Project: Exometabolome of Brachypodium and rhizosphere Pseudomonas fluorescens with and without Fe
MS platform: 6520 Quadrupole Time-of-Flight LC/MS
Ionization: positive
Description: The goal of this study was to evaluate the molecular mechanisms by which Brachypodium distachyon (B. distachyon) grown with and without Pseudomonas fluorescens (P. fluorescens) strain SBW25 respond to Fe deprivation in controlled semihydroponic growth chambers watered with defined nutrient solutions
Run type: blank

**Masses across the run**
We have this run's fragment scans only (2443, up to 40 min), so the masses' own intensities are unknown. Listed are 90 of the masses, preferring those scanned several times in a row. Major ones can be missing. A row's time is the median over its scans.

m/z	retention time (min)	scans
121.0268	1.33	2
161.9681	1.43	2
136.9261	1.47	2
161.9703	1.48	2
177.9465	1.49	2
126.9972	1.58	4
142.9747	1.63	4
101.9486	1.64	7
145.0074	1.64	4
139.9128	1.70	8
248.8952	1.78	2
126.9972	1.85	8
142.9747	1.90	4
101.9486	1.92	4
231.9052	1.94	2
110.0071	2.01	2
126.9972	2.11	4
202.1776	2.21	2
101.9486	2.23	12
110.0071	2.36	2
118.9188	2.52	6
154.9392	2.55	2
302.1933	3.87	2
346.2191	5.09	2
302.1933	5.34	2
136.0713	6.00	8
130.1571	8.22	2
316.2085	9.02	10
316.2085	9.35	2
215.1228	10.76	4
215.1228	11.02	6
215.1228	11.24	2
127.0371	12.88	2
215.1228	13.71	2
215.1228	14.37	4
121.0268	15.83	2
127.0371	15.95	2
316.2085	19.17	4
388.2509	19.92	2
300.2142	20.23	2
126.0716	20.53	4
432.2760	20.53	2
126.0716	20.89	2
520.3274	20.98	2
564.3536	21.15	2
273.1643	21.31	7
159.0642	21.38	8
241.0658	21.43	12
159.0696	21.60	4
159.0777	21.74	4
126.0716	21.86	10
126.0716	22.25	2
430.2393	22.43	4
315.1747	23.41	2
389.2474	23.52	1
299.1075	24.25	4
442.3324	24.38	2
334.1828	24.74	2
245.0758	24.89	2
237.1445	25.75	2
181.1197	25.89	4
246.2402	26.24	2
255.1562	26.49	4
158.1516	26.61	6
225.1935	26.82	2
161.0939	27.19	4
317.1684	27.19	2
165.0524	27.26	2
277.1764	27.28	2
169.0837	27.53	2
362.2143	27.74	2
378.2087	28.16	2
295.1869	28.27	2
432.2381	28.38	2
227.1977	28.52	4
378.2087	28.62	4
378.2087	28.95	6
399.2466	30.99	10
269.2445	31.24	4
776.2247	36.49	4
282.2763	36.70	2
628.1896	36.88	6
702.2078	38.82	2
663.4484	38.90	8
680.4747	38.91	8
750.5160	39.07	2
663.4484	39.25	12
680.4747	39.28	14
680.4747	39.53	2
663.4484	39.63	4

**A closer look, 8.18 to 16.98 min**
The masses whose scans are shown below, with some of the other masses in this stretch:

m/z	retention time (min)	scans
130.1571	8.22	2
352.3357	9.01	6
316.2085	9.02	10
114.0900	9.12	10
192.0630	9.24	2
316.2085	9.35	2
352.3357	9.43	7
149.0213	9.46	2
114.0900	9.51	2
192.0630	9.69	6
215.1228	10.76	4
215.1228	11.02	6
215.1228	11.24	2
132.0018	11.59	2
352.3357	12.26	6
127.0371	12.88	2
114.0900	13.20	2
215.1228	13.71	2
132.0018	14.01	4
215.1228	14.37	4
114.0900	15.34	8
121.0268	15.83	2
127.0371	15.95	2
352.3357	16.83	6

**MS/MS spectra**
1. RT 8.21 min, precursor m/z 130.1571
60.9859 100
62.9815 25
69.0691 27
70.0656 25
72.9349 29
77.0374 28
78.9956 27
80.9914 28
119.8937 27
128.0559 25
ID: Ion formula probably C8H20N+. A better scan would help confirm this. Much of the strong signal is not assigned to this ion.

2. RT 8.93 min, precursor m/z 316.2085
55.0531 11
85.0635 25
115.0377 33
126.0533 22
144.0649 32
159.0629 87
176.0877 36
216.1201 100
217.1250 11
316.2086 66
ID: [M+H]+ of C16H29NO5; best candidate, uncertain: COC(=O)CCC(=O)OCCN1C(C)(C)CC(O)CC1(C)C.
Structure candidates for C16H29NO5 [M+H]+, most likely first: COC(=O)CCC(=O)OCCN1C(C)(C)CC(O)CC1(C)C, p=0.60 | C=C(CC(=O)OC)OOCCN1C(C)(C)CC(O)CC1(C)C, p=0.06 | COC(=O)CCC(=O)OCCN1C(C)(C)CCC(O)C1(C)C, p=0.03 | something else, p=0.31
Assigned peaks: 55.0531 = C4H7+ | 85.0635 = C5H9O+ | 115.0377 = C5H7O3+ | 126.0533 = C6H8NO2+ | 144.0649 = C6H10NO3+ | 159.0629 = C7H11O4+ | 216.1201 = C10H18NO4+ | 316.2086 = precursor

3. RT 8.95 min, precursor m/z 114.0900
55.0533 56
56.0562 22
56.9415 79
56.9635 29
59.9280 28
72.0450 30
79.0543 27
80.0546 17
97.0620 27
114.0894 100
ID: Ion formula probably C6H12NO+.

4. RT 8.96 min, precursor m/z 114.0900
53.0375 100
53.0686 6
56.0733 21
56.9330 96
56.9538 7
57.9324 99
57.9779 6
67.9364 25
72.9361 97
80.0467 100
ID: Ion formula probably C6H12NO+. A better scan would help confirm this. Much of the strong signal is not assigned to this ion.

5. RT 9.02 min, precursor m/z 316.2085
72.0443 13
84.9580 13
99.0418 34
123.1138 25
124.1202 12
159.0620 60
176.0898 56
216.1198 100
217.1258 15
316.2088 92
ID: C16H30NO5+; most likely C16H29NO5 as [M+H]+. No structure assigned.
Structure candidates for C16H29NO5 [M+H]+, most likely first: COC(=O)CCC(=O)OCCN1C(C)(C)CC(O)CC1(C)C, p=0.45 | C=C(CC(=O)OC)OOCCN1C(C)(C)CC(O)CC1(C)C, p=0.08 | COC(=O)CCC(=O)OCCN1C(C)(C)CCC(O)C1(C)C, p=0.07 | something else, p=0.40
Assigned peaks: 72.0443 = C3H6NO+ | 176.0898 = C7H14NO4+ | 216.1198 = C10H18NO4+ | 316.2088 = precursor

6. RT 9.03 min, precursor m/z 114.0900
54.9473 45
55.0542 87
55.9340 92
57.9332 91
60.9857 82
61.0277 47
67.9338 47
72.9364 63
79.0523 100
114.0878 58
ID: Mass differences fit H2O + NH3 to 79.0523. By mass alone: 55.0542 C4H7+. No confident formula. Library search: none.

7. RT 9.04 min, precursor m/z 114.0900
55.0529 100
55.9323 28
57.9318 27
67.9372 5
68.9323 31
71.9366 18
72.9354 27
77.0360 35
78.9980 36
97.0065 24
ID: Ion formula probably C6H12NO+. A better scan would help confirm this. Much of the strong signal is not assigned to this ion.

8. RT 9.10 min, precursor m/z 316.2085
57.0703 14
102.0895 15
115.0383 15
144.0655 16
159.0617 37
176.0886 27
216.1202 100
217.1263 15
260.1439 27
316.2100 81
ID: C16H30NO5+; most likely C16H29NO5 as [M+H]+. No structure assigned. A better scan would help confirm this.
Structure candidates for C16H29NO5 [M+H]+, most likely first: COC(=O)CCC(=O)OCCN1C(C)(C)CC(O)CC1(C)C, p=0.39 | C=C(CC(=O)OC)OOCCN1C(C)(C)CC(O)CC1(C)C, p=0.12 | COC(=O)CCC(=O)OCCN1C(C)(C)CCC(O)C1(C)C, p=0.05 | something else, p=0.44
Assigned peaks: 57.0703 = C4H9+ | 102.0895 = C5H12NO+ | 115.0383 = C5H7O3+ | 216.1202 = C10H18NO4+ | 316.2100 = precursor

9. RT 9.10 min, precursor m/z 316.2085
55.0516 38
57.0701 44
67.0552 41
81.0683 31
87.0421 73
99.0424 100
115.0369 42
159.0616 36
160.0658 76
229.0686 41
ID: The ion is C16H30NO5+. A better scan would help confirm this. Much of the strong signal is not assigned to this ion.

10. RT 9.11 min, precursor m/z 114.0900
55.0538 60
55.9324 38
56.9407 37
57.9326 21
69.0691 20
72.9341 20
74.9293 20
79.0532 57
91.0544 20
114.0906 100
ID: The ion is C6H12NO+.

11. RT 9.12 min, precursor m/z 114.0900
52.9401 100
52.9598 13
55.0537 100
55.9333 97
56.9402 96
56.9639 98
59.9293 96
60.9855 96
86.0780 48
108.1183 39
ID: The ion is C6H12NO+. A better scan would help confirm this. Much of the strong signal is not assigned to this ion.

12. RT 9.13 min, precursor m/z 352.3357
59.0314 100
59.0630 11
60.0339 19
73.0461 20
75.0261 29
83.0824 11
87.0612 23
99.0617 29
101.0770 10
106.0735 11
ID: No confident formula. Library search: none.

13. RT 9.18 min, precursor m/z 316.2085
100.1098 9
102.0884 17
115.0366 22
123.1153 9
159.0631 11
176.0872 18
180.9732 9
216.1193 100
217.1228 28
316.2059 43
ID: Ion formula probably C16H30NO5+. A better scan would help confirm this. Much of the strong signal is not assigned to this ion.

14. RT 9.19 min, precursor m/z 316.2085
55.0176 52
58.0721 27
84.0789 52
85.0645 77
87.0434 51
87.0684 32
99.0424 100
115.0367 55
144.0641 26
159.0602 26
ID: C16H30NO5+; most likely C16H29NO5 as [M+H]+. No structure assigned. A better scan would help confirm this.
Structure candidates for C16H29NO5 [M+H]+, most likely first: COC(=O)CCC(=O)OCCN1C(C)(C)CC(O)CC1(C)C, p=0.41 | C=C(CC(=O)OC)OOCCN1C(C)(C)CC(O)CC1(C)C, p=0.04 | something else, p=0.55
Assigned peaks: 55.0176 = C3H3O+ | 85.0645 = C5H9O+ | 87.0434 = C4H7O2+ | 99.0424 = C5H7O2+ | 144.0641 = C6H10NO3+

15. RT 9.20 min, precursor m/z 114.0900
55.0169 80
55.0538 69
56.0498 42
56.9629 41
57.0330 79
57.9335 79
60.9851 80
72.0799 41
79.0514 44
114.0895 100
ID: C6H12NO+; most likely C6H11NO as [M+H]+. No structure assigned.

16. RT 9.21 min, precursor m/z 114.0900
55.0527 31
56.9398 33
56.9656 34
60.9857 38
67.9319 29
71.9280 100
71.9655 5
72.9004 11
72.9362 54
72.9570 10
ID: The ion is C6H12NO+. A better scan would help confirm this. Much of the strong signal is not assigned to this ion.

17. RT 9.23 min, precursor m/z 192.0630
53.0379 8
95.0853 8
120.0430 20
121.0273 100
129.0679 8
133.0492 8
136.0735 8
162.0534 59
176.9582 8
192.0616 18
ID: Ion formula probably C10H10NO3+. A better scan would help confirm this.
Assigned peaks: 53.0379 = C4H5+ | 120.0430 = C7H6NO+ (C3H4O2 lost) | 121.0273 = C7H5O2+ (C3H5NO lost) | 162.0534 = C9H8NO2+ (CH2O lost)

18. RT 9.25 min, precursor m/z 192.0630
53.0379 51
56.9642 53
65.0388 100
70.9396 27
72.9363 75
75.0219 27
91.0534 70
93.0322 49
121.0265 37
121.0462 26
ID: Ion formula probably C10H10NO3+. A better scan would help confirm this. Much of the strong signal is not assigned to this ion.

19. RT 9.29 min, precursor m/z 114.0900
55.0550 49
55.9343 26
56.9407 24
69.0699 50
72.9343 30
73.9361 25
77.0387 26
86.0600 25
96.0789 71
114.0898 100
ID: C6H12NO+; most likely C6H11NO as [M+H]+. No structure assigned.

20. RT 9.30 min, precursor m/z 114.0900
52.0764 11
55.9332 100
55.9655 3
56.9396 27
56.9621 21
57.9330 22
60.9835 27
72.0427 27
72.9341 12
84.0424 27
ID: Reads as inorganic or metal-containing ion.

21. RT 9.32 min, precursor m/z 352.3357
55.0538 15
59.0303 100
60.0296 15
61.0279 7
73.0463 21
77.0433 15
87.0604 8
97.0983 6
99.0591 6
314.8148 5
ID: By mass alone: 61.0279 C2H5O2+, 55.0538 C4H7+. No confident formula. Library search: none.

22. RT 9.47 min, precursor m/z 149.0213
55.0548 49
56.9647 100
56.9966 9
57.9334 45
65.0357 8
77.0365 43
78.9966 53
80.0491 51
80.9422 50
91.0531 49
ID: Ion formula probably C8H5O3+. A better scan would help confirm this. Much of the strong signal is not assigned to this ion.

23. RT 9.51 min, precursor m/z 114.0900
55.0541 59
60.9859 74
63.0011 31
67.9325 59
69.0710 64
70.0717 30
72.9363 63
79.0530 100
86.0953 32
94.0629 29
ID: Ion formula probably C6H12NO+. A better scan would help confirm this. Much of the strong signal is not assigned to this ion.

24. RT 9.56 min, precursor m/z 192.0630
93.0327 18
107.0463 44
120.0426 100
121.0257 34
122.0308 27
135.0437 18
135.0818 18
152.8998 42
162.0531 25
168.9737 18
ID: Ion formula probably C10H10NO3+. A better scan would help confirm this. Much of the strong signal is not assigned to this ion.

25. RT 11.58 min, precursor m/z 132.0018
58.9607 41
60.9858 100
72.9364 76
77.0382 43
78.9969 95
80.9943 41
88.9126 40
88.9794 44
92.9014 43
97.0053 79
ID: Reads as inorganic or metal-containing ion. A better scan would help confirm this.

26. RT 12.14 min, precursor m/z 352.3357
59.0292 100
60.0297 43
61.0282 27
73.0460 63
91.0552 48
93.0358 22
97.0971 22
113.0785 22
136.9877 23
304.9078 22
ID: By mass alone: 61.0282 C2H5O2+. No confident formula. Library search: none.

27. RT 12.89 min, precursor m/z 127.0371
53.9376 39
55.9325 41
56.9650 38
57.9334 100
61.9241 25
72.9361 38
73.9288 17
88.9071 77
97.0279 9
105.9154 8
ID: Ion formula probably C6H7O3+. A better scan would help confirm this. Much of the strong signal is not assigned to this ion.

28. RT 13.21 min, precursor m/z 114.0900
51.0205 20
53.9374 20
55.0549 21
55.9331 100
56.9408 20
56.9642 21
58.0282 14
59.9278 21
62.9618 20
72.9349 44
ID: Reads as inorganic or metal-containing ion.

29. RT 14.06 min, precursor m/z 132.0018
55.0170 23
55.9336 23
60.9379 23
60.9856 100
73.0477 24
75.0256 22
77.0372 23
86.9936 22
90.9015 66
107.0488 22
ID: Reads as inorganic or metal-containing ion. A better scan would help confirm this.

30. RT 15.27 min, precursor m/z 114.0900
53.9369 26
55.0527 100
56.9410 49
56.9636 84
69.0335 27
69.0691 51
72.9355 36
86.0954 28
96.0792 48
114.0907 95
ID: The ion is C6H12NO+.

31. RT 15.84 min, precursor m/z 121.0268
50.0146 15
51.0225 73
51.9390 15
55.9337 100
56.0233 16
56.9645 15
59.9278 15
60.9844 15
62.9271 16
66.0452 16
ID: Ion formula probably C7H5O2+. A better scan would help confirm this. Much of the strong signal is not assigned to this ion.

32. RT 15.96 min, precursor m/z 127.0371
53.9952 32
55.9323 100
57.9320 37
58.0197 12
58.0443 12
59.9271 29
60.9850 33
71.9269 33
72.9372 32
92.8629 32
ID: Reads as inorganic or metal-containing ion.

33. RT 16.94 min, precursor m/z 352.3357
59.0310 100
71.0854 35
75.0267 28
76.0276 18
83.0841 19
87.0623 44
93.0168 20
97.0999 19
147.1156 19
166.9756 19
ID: By mass alone: 147.1156 C11H15+, 97.0999 C7H13+, 83.0841 C6H11+, 71.0854 C5H11+. No confident formula. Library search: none.

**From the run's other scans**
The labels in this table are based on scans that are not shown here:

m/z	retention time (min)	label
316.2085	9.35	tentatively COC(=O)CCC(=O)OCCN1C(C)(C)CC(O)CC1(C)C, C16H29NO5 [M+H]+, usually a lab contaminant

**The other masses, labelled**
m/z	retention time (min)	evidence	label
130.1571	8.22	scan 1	tentatively C8H20N+ (the spectrum may be mixed)
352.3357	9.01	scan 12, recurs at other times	unlabelled (perhaps background, or a peak's tail)
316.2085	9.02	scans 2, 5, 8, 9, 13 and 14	tentatively COC(=O)CCC(=O)OCCN1C(C)(C)CC(O)CC1(C)C, C16H29NO5 [M+H]+, usually a lab contaminant
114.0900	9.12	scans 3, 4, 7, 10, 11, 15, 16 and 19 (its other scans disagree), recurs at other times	probably C6H11NO [M+H]+ (perhaps background, or a peak's tail)
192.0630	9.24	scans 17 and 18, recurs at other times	tentatively C10H10NO3+ (perhaps background, or a peak's tail)
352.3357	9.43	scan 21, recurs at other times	unlabelled (perhaps background, or a peak's tail)
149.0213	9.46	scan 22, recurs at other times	tentatively C8H5O3+ (the spectrum may be mixed) (perhaps background, or a peak's tail)
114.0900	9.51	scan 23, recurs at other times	tentatively C6H12NO+ (the spectrum may be mixed) (perhaps background, or a peak's tail)
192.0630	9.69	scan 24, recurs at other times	tentatively C10H10NO3+ (the spectrum may be mixed) (perhaps background, or a peak's tail)
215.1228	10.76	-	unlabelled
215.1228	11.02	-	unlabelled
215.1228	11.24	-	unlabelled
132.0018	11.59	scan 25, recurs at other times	probably an inorganic or metal-containing ion (perhaps background, or a peak's tail)
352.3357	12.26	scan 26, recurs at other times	unlabelled (perhaps background, or a peak's tail)
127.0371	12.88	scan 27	tentatively C6H7O3+ (the spectrum may be mixed)
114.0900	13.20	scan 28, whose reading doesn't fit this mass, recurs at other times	unlabelled (perhaps background, or a peak's tail)
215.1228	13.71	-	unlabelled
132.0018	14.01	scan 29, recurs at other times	probably an inorganic or metal-containing ion (perhaps background, or a peak's tail)
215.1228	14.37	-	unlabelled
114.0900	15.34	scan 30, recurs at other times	probably C6H12NO+ (perhaps background, or a peak's tail)
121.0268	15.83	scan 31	tentatively C7H5O2+ (the spectrum may be mixed)
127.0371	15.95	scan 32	probably an inorganic or metal-containing ion
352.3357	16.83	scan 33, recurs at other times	unlabelled (perhaps background, or a peak's tail)